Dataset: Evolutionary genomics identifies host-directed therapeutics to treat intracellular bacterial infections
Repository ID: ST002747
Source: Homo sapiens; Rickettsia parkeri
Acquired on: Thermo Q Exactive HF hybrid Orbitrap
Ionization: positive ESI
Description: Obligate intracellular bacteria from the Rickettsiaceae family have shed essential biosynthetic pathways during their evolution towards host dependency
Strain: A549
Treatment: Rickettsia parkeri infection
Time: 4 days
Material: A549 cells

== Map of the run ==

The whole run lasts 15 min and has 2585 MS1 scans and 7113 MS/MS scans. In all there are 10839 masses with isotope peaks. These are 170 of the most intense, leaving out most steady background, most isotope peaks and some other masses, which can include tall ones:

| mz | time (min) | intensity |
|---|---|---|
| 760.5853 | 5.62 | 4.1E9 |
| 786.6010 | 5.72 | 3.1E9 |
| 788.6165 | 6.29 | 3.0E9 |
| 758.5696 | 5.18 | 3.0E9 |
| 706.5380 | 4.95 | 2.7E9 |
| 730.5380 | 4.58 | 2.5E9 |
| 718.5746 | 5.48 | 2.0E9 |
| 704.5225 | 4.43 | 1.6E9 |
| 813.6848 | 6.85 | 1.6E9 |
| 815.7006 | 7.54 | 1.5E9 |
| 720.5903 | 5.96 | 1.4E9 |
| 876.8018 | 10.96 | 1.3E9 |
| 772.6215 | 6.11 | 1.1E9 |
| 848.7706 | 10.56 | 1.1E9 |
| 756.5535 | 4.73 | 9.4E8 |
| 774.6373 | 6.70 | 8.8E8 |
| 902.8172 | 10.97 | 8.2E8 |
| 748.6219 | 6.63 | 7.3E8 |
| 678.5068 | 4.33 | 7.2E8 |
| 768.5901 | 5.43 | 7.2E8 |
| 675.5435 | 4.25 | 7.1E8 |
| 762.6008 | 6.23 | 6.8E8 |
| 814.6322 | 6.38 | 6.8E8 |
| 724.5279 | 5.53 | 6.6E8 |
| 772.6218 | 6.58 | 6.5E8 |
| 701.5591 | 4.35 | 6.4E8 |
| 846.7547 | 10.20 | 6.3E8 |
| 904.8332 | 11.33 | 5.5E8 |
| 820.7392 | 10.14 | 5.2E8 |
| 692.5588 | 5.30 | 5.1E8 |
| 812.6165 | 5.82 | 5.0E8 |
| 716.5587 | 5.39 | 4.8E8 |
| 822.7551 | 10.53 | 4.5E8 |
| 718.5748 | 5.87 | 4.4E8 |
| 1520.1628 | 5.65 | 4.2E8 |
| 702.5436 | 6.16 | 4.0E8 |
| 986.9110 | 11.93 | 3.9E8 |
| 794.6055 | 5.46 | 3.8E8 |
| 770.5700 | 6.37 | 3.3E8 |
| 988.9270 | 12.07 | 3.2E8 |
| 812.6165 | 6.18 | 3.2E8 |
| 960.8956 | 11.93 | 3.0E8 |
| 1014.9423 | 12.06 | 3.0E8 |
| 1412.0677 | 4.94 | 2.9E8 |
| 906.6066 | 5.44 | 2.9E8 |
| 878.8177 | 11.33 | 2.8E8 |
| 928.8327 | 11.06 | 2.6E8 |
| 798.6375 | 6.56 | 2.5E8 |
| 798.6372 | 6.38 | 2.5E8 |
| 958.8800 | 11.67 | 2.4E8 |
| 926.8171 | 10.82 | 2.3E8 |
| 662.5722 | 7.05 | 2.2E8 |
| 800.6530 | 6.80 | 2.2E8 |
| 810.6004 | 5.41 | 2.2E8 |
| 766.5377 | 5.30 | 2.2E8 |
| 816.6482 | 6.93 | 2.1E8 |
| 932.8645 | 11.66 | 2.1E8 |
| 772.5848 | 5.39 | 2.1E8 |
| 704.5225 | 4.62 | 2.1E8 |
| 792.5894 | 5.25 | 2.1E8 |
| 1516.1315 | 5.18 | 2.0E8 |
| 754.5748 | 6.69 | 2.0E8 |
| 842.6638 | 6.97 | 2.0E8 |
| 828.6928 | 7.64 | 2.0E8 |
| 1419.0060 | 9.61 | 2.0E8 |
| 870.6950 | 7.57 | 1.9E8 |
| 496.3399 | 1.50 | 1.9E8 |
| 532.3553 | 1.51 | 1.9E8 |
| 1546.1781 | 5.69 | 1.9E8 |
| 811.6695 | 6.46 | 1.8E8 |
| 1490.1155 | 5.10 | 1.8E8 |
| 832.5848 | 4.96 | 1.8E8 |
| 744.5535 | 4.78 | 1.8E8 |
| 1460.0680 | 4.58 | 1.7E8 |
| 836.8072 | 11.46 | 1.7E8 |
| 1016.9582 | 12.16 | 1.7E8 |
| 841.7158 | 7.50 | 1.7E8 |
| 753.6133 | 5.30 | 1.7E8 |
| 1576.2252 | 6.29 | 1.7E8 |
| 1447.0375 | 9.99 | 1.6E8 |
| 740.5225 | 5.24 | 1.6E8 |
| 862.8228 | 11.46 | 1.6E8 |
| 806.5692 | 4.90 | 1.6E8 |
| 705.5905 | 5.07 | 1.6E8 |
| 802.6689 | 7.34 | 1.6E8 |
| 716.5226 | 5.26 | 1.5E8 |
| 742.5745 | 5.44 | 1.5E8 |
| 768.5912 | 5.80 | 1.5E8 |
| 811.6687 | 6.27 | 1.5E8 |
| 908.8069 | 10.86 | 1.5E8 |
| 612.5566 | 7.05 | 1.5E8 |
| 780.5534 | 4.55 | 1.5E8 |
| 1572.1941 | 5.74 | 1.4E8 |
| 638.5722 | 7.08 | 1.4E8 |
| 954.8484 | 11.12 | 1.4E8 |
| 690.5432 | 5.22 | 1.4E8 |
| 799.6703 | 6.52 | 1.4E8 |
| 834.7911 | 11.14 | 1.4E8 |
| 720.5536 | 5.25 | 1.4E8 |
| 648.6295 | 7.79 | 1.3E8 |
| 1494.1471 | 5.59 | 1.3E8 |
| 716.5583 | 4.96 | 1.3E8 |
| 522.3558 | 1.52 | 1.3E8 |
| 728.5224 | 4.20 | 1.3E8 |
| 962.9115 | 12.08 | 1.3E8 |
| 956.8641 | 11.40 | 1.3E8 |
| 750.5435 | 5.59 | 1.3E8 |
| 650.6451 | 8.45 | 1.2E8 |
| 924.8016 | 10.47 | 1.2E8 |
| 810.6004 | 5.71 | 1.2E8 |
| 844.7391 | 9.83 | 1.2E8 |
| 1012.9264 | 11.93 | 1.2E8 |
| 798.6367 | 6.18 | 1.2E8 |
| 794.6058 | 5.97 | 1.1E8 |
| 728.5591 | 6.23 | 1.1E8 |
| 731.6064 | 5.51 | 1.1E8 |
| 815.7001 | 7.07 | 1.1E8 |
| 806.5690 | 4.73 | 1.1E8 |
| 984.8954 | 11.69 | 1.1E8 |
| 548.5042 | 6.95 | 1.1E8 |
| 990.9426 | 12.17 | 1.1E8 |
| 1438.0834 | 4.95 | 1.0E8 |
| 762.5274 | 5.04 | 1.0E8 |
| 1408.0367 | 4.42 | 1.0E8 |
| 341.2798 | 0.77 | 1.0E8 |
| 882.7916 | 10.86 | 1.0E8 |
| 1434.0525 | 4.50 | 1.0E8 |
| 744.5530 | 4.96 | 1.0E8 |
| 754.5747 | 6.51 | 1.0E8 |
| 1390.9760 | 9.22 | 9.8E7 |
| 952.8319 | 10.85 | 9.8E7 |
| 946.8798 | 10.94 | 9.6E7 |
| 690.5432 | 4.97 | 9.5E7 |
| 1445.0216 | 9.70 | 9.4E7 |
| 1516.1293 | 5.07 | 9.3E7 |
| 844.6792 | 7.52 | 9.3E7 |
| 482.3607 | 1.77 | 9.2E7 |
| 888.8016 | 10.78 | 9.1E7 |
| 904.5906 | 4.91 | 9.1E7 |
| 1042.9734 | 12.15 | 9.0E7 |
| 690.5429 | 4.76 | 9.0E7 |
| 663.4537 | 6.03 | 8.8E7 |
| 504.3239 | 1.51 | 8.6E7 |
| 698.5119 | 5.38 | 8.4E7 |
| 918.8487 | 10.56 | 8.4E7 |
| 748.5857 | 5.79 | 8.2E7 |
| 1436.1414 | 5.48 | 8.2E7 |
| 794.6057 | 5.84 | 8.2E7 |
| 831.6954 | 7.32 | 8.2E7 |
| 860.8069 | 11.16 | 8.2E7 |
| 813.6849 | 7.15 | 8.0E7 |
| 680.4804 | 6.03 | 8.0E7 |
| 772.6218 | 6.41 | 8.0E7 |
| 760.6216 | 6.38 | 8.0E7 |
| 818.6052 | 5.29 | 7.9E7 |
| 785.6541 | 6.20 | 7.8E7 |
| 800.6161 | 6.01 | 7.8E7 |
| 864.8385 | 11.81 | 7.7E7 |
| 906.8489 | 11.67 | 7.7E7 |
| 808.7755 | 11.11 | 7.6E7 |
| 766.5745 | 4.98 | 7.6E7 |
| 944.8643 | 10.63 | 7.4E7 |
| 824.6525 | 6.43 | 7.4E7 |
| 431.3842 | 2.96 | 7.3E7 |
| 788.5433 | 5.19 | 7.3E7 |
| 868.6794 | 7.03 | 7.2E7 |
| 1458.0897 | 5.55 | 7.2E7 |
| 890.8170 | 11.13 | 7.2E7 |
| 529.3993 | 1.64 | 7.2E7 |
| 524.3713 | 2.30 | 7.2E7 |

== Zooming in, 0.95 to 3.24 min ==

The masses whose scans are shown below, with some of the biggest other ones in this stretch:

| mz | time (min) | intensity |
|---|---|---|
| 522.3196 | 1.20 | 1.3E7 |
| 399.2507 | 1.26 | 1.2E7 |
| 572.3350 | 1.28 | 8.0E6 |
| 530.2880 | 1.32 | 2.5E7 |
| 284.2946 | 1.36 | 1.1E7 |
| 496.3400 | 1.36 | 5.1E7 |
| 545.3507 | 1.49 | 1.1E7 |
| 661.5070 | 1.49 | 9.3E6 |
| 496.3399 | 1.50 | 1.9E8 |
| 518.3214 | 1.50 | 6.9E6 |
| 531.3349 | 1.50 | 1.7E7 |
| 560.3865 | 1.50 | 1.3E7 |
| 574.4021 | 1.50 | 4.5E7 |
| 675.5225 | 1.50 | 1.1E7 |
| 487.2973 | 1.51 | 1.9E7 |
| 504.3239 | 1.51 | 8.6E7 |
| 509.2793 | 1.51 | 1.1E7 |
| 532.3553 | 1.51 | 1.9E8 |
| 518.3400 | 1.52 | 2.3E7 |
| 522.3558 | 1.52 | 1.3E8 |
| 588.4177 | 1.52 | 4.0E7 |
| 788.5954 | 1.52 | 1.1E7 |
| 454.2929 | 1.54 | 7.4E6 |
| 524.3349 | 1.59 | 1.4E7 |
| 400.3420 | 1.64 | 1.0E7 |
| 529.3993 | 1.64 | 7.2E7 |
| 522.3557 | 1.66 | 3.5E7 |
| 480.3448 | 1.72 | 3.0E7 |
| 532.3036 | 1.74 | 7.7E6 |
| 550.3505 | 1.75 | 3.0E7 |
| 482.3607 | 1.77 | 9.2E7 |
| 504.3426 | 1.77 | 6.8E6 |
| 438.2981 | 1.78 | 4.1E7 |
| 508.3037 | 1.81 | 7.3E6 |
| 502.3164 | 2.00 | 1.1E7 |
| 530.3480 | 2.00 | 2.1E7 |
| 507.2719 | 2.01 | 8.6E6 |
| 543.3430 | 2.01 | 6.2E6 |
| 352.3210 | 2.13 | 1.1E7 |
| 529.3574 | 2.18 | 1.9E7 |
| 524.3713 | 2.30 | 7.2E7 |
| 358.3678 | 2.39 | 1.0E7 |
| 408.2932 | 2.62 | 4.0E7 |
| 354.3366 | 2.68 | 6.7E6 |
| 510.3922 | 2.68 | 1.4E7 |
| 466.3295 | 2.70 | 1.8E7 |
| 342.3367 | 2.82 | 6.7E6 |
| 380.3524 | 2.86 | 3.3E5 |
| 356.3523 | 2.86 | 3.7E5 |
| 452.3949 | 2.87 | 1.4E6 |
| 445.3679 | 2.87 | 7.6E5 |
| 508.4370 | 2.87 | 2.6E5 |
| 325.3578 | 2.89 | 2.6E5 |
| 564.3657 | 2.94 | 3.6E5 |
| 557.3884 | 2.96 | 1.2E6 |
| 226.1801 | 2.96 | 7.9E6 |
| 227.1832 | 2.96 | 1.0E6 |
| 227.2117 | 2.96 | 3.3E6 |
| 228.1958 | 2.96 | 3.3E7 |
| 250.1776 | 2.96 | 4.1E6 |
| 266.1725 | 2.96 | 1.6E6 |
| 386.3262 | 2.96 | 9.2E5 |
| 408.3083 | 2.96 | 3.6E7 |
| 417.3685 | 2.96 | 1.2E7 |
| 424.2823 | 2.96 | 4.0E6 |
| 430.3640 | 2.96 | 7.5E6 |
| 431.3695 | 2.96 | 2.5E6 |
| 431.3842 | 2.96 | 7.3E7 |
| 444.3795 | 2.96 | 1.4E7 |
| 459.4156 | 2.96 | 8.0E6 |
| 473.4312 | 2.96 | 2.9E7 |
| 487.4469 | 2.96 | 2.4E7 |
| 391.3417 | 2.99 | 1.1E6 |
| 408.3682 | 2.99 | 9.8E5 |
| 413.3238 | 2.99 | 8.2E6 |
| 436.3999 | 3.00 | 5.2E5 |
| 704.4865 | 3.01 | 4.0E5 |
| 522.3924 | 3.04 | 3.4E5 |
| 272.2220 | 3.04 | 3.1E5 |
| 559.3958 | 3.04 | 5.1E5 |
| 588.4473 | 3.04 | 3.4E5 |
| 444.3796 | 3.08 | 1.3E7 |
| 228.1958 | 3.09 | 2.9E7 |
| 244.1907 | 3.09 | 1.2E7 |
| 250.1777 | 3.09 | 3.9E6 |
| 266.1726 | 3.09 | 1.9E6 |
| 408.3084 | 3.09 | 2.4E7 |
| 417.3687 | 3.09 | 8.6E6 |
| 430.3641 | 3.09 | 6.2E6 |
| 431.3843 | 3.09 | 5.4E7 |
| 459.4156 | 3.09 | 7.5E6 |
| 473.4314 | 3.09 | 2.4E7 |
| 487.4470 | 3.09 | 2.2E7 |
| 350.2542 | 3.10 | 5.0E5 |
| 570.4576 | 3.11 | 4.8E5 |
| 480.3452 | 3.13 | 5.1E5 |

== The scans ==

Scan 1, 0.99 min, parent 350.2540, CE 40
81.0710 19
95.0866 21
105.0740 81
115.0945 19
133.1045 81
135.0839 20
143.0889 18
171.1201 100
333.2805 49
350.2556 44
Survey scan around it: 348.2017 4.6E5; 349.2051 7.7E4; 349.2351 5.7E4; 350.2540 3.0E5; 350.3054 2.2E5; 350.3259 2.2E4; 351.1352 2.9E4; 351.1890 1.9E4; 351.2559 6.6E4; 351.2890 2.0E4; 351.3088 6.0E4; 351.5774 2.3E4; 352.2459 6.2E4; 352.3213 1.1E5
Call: By mass alone: 95.0866 C7H11+, 81.0710 C6H9+. No confident formula. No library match.

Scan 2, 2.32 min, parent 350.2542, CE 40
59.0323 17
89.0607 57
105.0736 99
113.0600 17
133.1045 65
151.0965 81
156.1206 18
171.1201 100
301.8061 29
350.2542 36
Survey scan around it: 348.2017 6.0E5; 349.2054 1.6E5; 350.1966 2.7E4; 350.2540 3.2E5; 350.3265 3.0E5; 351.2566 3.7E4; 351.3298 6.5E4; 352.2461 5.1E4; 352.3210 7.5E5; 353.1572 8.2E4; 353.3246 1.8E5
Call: By mass alone: 113.0600 C6H9O2+, 89.0607 C4H9O2+. No confident formula. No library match. The spectrum may be mixed.

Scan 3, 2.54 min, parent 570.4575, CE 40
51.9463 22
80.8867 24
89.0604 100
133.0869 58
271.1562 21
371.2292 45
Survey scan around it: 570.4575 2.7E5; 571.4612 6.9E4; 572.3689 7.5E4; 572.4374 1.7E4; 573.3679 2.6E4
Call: C29H64NO9+; most likely C29H60O9 as [M+NH4]+. No structure assigned. (p = 0.91). Likely class: Organooxygen compounds.
Peaks:
89.0604 = C4H9O2+
133.0869 = C6H13O3+
271.1562 = C14H23O5+
371.2292 = C16H35O9+ (C13H29N lost)
Structure candidates for C29H60O9 [M+NH4]+, most likely first:
CCCCCCCCCCCC(C)OCCOCCOCCOCCOCCOCCOCCOCCO 0.26
CCCCCCCCCCCCCOCCOCCOCCOCCOCCOCCOCCOCCO 0.14
CCCCCCCCCCC(CC)OCCOCCOCCOCCOCCOCCOCCOCCO (in silico) 0.04
CCCCCCC(CCCCCC)OCCOCCOCCOCCOCCOCCOCCOCCO (in silico) 0.03
not listed 0.53

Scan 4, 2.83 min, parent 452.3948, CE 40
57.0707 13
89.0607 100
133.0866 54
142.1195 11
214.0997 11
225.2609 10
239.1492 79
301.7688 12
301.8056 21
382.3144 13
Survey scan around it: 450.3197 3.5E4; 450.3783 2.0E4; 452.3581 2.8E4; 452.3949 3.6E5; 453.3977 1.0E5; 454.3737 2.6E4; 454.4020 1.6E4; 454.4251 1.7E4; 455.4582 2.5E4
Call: [M+NH4]+ of C24H50O6; a weak lead is CCCCCCCCCCCCCCOCCOCCOCCOCCOCCO or something close to it. (p = 0.50). Likely class: Organooxygen compounds. This scan alone may not settle the call.
Peaks:
57.0707 = C4H9+

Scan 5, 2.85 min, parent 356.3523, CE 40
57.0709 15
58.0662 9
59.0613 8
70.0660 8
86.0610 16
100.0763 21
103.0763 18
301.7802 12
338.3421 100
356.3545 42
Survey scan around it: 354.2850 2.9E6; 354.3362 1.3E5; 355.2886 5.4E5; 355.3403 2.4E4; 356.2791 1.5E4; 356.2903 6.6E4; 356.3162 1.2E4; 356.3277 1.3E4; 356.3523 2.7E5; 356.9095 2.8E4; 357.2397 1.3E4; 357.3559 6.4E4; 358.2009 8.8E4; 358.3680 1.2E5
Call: Best ion formula, uncertain: C22H46NO2+. This scan alone may not settle the call.

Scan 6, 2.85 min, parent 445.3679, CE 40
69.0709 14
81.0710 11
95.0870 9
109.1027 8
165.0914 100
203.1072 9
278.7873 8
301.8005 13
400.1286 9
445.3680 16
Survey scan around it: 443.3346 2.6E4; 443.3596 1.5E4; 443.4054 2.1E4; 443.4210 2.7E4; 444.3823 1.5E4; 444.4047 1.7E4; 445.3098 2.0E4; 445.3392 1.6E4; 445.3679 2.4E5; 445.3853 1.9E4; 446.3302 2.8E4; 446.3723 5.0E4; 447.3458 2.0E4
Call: Best ion formula, uncertain: C29H49O3+. (p = 0.70). Likely class: Prenol lipids.
Peaks:
69.0709 = C5H9+
81.0710 = C6H9+
95.0870 = C7H11+
109.1027 = C8H13+
165.0914 = C10H13O2+
203.1072 = C13H15O2+
445.3680 = precursor

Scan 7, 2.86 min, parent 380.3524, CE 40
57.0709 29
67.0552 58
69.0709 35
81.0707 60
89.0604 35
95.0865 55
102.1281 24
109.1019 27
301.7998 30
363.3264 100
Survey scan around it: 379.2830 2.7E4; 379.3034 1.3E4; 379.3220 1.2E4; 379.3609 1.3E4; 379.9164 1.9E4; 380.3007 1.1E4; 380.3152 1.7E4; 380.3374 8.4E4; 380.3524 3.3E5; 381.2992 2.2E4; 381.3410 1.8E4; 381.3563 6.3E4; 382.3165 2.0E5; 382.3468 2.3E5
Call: Ion formula C24H46NO2+; adduct and structure open. (p = 1.00).
Peaks:
57.0709 = C4H9+
67.0552 = C5H7+
69.0709 = C5H9+
81.0707 = C6H9+
95.0865 = C7H11+
109.1019 = C8H13+

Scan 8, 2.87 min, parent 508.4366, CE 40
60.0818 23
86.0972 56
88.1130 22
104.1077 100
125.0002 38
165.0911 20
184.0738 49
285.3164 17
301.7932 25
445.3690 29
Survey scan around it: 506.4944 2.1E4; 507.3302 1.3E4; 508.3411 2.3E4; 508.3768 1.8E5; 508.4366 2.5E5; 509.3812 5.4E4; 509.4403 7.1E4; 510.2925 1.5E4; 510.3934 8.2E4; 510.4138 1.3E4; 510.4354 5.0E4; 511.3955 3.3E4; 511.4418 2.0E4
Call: By mass alone: 104.1077 C5H14NO+, 88.1130 C5H14N+, 86.0972 C5H12N+. No confident formula. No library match.

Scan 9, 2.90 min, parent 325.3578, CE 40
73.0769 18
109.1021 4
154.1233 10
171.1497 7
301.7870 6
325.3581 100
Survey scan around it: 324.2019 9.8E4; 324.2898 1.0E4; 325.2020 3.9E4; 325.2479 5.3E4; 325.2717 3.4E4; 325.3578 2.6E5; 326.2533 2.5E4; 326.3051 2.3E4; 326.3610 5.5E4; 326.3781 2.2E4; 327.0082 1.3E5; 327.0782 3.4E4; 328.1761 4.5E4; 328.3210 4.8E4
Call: By mass alone: 109.1021 C8H13+, 73.0769 C3H9N2+. No confident formula. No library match.

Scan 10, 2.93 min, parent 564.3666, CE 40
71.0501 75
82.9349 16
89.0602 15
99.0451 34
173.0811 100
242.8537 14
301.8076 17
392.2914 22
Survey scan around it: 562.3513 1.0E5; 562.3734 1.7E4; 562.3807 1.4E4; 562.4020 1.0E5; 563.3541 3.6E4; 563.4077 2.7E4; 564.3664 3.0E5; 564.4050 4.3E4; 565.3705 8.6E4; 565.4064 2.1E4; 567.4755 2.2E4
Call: Best ion formula, uncertain: C28H55NO8P+. (p = 0.90). Likely class: Glycerophospholipids.
Peaks:
71.0501 = C4H7O+
99.0451 = C5H7O2+
173.0811 = C8H13O4+

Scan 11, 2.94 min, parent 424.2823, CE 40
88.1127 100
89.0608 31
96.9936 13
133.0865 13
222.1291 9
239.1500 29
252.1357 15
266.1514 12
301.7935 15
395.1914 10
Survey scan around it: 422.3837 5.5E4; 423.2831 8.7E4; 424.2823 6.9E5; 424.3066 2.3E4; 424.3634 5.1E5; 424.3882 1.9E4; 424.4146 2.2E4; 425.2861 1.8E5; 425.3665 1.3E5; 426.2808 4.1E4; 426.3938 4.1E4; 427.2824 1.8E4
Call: Best ion formula, uncertain: C22H43KNO4+. This ion alone may not settle the call. (p = 0.84).
Peaks:
88.1127 = C5H14N+
96.9936 = C4HO3+

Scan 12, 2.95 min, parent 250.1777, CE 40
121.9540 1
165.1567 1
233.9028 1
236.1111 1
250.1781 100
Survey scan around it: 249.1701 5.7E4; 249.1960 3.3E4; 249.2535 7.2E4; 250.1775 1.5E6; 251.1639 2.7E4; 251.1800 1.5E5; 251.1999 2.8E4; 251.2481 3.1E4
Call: Ion formula C13H25NNaO2+; adduct and structure open. This ion alone may not settle the call.

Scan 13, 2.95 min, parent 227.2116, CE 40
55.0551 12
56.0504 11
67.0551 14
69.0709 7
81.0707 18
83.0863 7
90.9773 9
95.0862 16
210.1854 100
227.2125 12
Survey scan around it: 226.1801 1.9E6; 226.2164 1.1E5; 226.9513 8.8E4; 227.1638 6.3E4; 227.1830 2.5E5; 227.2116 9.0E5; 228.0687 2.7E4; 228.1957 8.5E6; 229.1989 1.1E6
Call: Ion formula C13H27N2O+; adduct and structure open.

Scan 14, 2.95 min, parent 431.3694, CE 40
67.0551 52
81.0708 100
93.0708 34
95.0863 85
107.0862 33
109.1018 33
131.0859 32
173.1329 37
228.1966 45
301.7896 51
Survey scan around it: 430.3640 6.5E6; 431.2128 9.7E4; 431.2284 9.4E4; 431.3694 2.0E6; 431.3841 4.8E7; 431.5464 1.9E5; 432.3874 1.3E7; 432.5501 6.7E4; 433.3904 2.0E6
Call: By mass alone: 131.0859 C10H11+, 109.1018 C8H13+, 107.0862 C8H11+, 95.0863 C7H11+, 93.0708 C7H9+, 81.0708 C6H9+, 67.0551 C5H7+. No confident formula. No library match. The spectrum may be mixed.

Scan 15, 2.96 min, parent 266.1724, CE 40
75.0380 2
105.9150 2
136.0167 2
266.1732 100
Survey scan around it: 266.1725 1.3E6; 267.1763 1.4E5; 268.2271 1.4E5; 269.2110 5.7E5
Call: Ion formula C13H25NNaO3+; adduct and structure open. This ion alone may not settle the call.

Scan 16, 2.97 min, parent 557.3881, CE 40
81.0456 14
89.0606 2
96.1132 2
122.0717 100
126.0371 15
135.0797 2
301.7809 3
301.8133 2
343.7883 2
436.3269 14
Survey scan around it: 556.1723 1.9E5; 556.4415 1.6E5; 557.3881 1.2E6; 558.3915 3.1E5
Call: C32H53N4O2S+; most likely C32H53N4O2S as [M]+. No structure assigned. (p = 0.85). Likely class: Diazines.
Peaks:
81.0456 = C4H5N2+
122.0717 = C6H8N3+
126.0371 = C6H8NS+
436.3269 = C26H46NO2S+ (C6H7N3 lost)
Structure candidates for C32H53N4O2S [M]+, most likely first:
CCCCCCCCC=CCCCCCCCCCC(=O)OCCc1sc[n+](Cc2cnc(C)nc2N)c1C (in silico) 0.15
CCCCCCCCC=CCCCCCCCCCC(=O)Nc1nc(C)ncc1C[n+]1csc(CCO)c1C (in silico) 0.06
not listed 0.79

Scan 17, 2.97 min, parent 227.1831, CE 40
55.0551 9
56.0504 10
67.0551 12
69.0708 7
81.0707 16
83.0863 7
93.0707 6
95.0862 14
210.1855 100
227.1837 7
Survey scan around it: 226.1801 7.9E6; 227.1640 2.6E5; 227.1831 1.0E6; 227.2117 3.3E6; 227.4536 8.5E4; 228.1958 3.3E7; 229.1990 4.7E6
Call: Ion formula C13H24NO2+; adduct and structure open. What was isolated is the M+1 isotope of that ion. The spectrum may be mixed.

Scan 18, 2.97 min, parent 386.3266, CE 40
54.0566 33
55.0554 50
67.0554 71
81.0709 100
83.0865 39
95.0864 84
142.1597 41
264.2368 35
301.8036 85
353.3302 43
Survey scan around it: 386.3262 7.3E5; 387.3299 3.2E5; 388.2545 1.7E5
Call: Comes out with scan 11, and the two masses fit one molecule, C22H43NO4, as [M+K]+ there and [M+H]+ here. So this ion is probably C22H44NO4+.
Peaks:
55.0554 = C4H7+
67.0554 = C5H7+
81.0709 = C6H9+
83.0865 = C6H11+
95.0864 = C7H11+
142.1597 = C9H20N+

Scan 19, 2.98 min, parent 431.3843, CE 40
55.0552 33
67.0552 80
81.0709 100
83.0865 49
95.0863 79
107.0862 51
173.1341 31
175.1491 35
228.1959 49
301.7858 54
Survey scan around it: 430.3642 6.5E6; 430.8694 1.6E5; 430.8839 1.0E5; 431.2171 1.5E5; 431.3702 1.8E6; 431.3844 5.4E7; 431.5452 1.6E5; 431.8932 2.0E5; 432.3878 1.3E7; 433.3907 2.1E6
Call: By mass alone: 173.1341 C13H17+, 107.0862 C8H11+, 95.0863 C7H11+, 83.0865 C6H11+, 81.0709 C6H9+, 67.0552 C5H7+. No confident formula. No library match.

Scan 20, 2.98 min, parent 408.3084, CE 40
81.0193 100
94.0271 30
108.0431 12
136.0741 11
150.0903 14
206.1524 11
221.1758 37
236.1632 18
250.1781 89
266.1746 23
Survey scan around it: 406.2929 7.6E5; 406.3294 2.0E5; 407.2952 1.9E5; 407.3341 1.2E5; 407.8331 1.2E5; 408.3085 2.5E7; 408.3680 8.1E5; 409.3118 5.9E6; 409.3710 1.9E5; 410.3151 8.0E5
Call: Comes out with scan 11, and together they fit one molecule, C22H43NO4, as [M+K]+ there and [M+Na]+ here. That would make the ion C22H43NNaO4+.
Peaks:
94.0271 = C3H5NNaO+
108.0431 = C4H7NNaO+
136.0741 = C6H11NNaO+
150.0903 = C7H13NNaO+
206.1524 = C11H21NNaO+
221.1758 = C11H25O4+ (C11H18NNa lost)
236.1632 = C12H23NNaO2+ (C10H20O2 lost)
266.1746 = C13H25NNaO3+ (C9H18O lost)

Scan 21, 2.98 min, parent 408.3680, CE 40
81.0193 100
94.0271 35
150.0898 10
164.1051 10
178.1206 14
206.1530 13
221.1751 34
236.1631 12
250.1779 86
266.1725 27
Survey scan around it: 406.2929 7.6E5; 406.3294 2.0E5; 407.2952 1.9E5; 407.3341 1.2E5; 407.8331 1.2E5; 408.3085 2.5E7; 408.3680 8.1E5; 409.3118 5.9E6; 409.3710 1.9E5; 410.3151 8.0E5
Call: C22H50NO5+; most likely C22H46O5 as [M+NH4]+. No structure assigned. (p = 0.75) The spectrum may be mixed.
Peaks:
221.1751 = C11H25O4+ (C11H25NO lost)
Structure candidates for C22H46O5 [M+NH4]+, most likely first:
2-[2-[2-(2-tetradecoxyethoxy)ethoxy]ethoxy]ethanol, CCCCCCCCCCCCCCOCCOCCOCCOCCO 0.41
not listed 0.59

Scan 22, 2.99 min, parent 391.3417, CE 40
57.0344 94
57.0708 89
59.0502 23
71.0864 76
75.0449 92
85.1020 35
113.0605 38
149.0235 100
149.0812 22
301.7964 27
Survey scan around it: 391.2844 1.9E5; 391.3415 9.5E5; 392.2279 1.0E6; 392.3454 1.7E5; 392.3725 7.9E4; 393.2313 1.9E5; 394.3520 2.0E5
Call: Ion formula C22H47O5+; adduct and structure open. (p = 0.98). Likely class: Glycerolipids.
Peaks:
57.0344 = C3H5O+
57.0708 = C4H9+
59.0502 = C3H7O+
71.0864 = C5H11+
75.0449 = C3H7O2+
85.1020 = C6H13+
113.0605 = C6H9O2+
149.0812 = C6H13O4+

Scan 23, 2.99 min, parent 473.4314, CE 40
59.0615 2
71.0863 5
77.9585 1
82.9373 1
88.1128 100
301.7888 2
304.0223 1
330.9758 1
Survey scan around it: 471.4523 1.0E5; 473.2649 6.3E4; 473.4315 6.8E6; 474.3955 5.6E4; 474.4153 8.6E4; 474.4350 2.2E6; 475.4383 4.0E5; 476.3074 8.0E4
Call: Candidate ion formulas, none certain: C27H57N2O4+ 0.86. Assuming C27H57N2O4+: assigned product ions: 88.1128 C5H14N+, 71.0863 C5H11+. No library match.

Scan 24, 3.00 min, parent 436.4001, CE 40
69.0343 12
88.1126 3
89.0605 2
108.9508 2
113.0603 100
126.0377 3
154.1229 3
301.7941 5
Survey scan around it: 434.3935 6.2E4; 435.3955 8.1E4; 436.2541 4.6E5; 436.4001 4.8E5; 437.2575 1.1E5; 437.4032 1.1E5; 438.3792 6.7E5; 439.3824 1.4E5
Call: By mass alone: 113.0603 C6H9O2+, 69.0343 C4H5O+. No confident formula. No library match.

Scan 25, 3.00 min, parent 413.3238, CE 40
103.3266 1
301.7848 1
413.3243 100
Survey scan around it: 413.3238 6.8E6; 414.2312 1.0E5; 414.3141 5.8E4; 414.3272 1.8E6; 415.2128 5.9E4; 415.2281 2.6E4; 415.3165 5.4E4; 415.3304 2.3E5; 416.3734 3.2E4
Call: Appears at about the same time as scan 21, and the two masses fit one molecule, C22H46O5, as [M+NH4]+ there and [M+Na]+ here. So this ion is probably C22H46NaO5+.

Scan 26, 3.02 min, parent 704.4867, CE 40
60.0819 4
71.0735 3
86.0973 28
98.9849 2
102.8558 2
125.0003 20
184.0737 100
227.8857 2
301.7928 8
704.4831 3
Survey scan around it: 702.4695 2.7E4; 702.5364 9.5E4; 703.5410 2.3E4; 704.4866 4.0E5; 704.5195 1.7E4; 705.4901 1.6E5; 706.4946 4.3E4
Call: Candidate ion formulas, none certain: C37H71NO9P+ 0.78. The first would be C37H70NO9P as [M+H]+. Assuming C37H71NO9P+: assigned ions: 184.0737 C5H15NO4P+, 125.0003 C2H6O4P+, 86.0973 C5H12N+. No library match.

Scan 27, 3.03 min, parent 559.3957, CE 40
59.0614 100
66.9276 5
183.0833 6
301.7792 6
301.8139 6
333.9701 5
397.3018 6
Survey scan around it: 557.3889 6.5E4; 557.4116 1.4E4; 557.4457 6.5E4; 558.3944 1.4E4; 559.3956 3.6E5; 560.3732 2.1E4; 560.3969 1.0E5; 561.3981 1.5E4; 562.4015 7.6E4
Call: Best ion formula, uncertain: C29H55N2O8+. This ion alone may not settle the call. (p = 0.87).
Peaks:
59.0614 = C2H7N2+

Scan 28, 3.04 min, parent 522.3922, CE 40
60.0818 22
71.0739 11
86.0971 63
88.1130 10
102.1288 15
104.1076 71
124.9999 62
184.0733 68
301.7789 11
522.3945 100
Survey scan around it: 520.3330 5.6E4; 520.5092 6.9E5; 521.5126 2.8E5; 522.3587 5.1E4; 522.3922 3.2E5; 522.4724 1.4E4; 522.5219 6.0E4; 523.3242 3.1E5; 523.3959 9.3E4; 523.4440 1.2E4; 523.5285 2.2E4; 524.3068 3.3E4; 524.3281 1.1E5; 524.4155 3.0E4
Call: Probably LPC O-19:1, C27H56NO6P, as [M+H]+. (p = 0.79).
Peaks:
60.0818 = C3H10N+
86.0971 = C5H12N+
88.1130 = C5H14N+
102.1288 = C6H16N+
104.1076 = C5H14NO+
124.9999 = C2H6O4P+
522.3945 = precursor

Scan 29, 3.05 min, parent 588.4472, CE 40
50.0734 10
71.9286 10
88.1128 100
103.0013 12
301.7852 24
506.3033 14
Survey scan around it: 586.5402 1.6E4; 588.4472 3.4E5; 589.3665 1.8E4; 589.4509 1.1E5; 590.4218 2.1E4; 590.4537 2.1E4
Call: By mass alone: 88.1128 C5H14N+. Candidate ion formulas, none certain: C32H62NO8+ 0.17. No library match.

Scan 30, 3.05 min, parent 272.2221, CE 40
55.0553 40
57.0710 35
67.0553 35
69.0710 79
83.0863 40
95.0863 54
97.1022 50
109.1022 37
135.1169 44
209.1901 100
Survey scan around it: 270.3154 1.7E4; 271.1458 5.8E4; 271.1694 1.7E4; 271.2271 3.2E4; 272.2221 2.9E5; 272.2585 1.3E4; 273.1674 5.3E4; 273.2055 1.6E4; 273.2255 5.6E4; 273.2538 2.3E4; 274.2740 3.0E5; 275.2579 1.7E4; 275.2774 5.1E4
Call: Ion formula C15H30NO3+; adduct and structure open. (p = 1.00).
Peaks:
55.0553 = C4H7+
57.0710 = C4H9+
67.0553 = C5H7+
69.0710 = C5H9+
83.0863 = C6H11+ (C9H19NO3 lost)
95.0863 = C7H11+ (C8H19NO3 lost)
97.1022 = C7H13+ (C8H17NO3 lost)
109.1022 = C8H13+ (C7H17NO3 lost)
135.1169 = C10H15+

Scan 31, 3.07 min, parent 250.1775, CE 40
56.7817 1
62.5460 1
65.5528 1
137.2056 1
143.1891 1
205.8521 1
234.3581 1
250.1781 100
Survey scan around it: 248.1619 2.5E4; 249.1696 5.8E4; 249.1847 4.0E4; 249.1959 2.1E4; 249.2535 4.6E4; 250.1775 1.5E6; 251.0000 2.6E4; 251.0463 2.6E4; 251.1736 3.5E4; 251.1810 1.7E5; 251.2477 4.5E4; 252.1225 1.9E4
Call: Ion formula C13H25NNaO2+; adduct and structure open. This ion alone may not settle the call.

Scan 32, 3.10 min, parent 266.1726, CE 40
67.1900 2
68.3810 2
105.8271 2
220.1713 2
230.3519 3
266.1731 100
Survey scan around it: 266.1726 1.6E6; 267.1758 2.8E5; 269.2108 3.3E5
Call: Ion formula C13H25NNaO3+; adduct and structure open. This ion alone may not settle the call.

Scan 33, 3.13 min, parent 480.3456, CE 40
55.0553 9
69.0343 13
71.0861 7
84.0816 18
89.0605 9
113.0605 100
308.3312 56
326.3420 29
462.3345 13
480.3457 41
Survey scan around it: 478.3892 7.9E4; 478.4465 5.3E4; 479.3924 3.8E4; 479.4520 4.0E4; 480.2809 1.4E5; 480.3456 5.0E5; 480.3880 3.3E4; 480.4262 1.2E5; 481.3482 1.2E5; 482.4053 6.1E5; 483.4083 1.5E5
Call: Tentatively the lipid LPE O-19:1 (C24H50NO6P, [M+H]+). (p = 0.54).
Peaks:
55.0553 = C4H7+
69.0343 = C4H5O+
71.0861 = C5H11+
84.0816 = C5H10N+
113.0605 = C6H9O2+
480.3457 = precursor

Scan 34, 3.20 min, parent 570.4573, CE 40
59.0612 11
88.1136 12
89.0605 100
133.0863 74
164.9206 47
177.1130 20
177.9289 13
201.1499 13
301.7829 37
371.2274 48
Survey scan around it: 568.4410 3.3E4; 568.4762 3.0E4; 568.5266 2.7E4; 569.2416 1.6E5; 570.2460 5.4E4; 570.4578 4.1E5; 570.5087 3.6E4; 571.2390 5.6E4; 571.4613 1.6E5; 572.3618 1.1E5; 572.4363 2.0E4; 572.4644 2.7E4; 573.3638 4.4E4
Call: C29H64NO9+; most likely C29H60O9 as [M+NH4]+. No structure assigned. This scan alone may not settle the call. (p = 0.80).
Peaks:
89.0605 = C4H9O2+
133.0863 = C6H13O3+
177.1130 = C8H17O4+
201.1499 = C11H21O3+
Structure candidates for C29H60O9 [M+NH4]+, most likely first:
CCCCCCCCCCCCCOCCOCCOCCOCCOCCOCCOCCOCCO 0.24
CCCCCCCCCCCC(C)OCCOCCOCCOCCOCCOCCOCCOCCO 0.07
CC(C)CCCCCCCCCCOCCOCCOCCOCCOCCOCCOCCOCCO 0.05
not listed 0.64

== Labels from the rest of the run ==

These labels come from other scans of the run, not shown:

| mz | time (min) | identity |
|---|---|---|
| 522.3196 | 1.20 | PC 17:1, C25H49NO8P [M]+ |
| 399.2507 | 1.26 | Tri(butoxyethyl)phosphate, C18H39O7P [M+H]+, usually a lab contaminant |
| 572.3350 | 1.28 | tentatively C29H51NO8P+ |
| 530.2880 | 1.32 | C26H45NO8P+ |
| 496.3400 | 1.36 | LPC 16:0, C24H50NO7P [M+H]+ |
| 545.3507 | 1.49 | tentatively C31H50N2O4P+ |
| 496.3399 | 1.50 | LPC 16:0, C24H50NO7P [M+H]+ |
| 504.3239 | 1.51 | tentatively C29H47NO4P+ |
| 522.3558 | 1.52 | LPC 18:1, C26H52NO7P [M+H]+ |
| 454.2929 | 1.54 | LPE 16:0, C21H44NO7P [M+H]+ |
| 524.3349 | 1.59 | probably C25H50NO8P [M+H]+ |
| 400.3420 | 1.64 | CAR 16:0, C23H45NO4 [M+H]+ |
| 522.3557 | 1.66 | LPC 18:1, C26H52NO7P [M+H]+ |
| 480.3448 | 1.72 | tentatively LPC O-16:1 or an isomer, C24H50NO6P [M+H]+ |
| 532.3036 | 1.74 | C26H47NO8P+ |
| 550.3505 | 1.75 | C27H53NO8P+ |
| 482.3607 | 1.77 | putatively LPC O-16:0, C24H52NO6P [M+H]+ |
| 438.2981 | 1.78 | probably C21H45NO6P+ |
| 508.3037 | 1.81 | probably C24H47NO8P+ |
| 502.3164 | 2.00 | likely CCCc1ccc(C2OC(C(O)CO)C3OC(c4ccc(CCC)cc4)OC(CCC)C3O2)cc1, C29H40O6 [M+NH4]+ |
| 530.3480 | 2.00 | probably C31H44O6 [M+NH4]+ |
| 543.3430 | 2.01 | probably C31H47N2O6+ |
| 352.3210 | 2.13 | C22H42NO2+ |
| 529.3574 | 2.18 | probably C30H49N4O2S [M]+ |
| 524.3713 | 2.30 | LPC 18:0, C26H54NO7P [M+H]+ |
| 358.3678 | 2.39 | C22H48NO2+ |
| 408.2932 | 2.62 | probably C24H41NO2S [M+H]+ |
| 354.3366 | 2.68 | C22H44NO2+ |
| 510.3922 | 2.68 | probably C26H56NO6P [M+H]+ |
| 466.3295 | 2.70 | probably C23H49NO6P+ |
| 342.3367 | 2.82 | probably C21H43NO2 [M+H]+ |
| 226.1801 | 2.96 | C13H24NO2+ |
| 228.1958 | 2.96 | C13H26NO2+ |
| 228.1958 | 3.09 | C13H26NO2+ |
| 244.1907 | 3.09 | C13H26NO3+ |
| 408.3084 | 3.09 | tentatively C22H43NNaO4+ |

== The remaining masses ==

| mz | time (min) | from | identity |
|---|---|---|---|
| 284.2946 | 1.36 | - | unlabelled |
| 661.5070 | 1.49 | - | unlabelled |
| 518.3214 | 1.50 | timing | probably [M+Na]+ of the molecule that gives 496.3399 (LPC 16:0) |
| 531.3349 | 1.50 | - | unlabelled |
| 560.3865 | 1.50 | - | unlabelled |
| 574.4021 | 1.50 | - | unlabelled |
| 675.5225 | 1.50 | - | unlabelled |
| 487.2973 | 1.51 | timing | probably [M+H]+ of the molecule that gives 504.3239 (tentatively C29H43O4P) |
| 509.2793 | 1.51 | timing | probably [M+Na]+ of the molecule that gives 504.3239 (tentatively C29H43O4P) |
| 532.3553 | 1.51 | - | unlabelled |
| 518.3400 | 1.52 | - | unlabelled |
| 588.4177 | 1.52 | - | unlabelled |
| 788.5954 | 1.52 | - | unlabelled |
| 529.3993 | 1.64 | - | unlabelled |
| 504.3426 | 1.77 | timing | probably [M+Na]+ of the molecule that gives 482.3607 (putatively LPC O-16:0) |
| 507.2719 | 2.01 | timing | probably [M+Na]+ of the molecule that gives 502.3164 (C29H40O6) |
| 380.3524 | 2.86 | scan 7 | C24H46NO2+ |
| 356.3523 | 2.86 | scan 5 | tentatively C22H46NO2+ |
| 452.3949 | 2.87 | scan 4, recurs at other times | tentatively CCCCCCCCCCCCCCOCCOCCOCCOCCOCCO or an isomer, C24H50O6 [M+NH4]+, usually a lab contaminant (perhaps background, or a peak's tail) |
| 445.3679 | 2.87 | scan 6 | tentatively C29H49O3+ |
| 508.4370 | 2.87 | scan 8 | unlabelled |
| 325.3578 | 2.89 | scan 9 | unlabelled |
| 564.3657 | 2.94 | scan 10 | tentatively C28H55NO8P+ |
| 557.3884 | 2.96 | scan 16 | probably C32H53N4O2S [M]+ |
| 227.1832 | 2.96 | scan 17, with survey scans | probably an isotope peak of 226.1801 |
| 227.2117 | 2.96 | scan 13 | probably C13H27N2O+ |
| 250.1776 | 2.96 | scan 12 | probably C13H25NNaO2+ |
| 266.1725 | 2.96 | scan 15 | probably C13H25NNaO3+ |
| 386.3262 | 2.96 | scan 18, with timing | probably [M+H]+ of the molecule that gives 408.3083 (tentatively C22H43NO4) |
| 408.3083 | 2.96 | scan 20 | tentatively C22H43NNaO4+, which with 386.3262 and 424.2823 fits [M+Na]+ of C22H43NO4 |
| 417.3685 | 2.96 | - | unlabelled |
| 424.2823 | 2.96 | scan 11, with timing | probably [M+K]+ of the molecule that gives 408.3083 (tentatively C22H43NO4) |
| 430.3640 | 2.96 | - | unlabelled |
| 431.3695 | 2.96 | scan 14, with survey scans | probably an isotope peak of 430.3640 |
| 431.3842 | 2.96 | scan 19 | unlabelled |
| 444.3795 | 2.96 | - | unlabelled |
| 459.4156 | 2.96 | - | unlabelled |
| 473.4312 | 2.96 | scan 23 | unlabelled |
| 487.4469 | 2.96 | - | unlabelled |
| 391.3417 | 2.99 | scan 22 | C22H47O5+ |
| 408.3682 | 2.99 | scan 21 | probably C22H46O5 [M+NH4]+ (the spectrum may be mixed) |
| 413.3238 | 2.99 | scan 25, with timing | probably [M+Na]+ of the molecule that gives 408.3682 (C22H46O5) |
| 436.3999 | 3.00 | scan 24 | unlabelled |
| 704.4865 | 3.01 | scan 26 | unlabelled |
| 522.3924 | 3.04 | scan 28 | likely LPC O-19:1, C27H56NO6P [M+H]+ |
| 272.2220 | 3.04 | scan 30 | C15H30NO3+ |
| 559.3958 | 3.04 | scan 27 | tentatively C29H55N2O8+ |
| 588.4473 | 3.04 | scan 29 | unlabelled |
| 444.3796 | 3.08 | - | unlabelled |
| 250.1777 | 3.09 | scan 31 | probably C13H25NNaO2+ |
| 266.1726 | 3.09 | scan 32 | probably C13H25NNaO3+ |
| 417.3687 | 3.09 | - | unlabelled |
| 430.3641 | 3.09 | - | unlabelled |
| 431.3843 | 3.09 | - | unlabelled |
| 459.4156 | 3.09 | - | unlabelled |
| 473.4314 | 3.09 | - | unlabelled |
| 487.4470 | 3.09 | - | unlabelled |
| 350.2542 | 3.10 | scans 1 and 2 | unlabelled |
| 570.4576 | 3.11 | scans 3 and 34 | probably C29H60O9 [M+NH4]+ |
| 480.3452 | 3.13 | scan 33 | tentatively LPE O-19:1, C24H50NO6P [M+H]+ |

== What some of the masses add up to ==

- At 1.50 min, 2 masses probably come from one molecule, LPC 16:0 (C24H50NO7P): 496.3399 [M+H]+ and 518.3214 [M+Na]+.
- At 1.51 min, 3 masses probably come from one molecule, C29H43O4P: 504.3239 [M+NH4]+, 487.2973 [M+H]+ and 509.2793 [M+Na]+.
- At 1.77 min, 2 masses probably come from one molecule, putatively LPC O-16:0 (C24H52NO6P): 482.3607 [M+H]+ and 504.3426 [M+Na]+.
- At 2.00 min, 2 masses probably come from one molecule, likely CCCc1ccc(C2OC(C(O)CO)C3OC(c4ccc(CCC)cc4)OC(CCC)C3O2)cc1 (C29H40O6): 502.3164 [M+NH4]+ and 507.2719 [M+Na]+.
- At 2.96 min, 3 masses probably come from one molecule, C22H43NO4: 408.3083 [M+Na]+, 386.3262 [M+H]+ and 424.2823 [M+K]+.
- At 2.99 min, 2 masses probably come from one molecule, C22H46O5: 408.3682 [M+NH4]+ and 413.3238 [M+Na]+.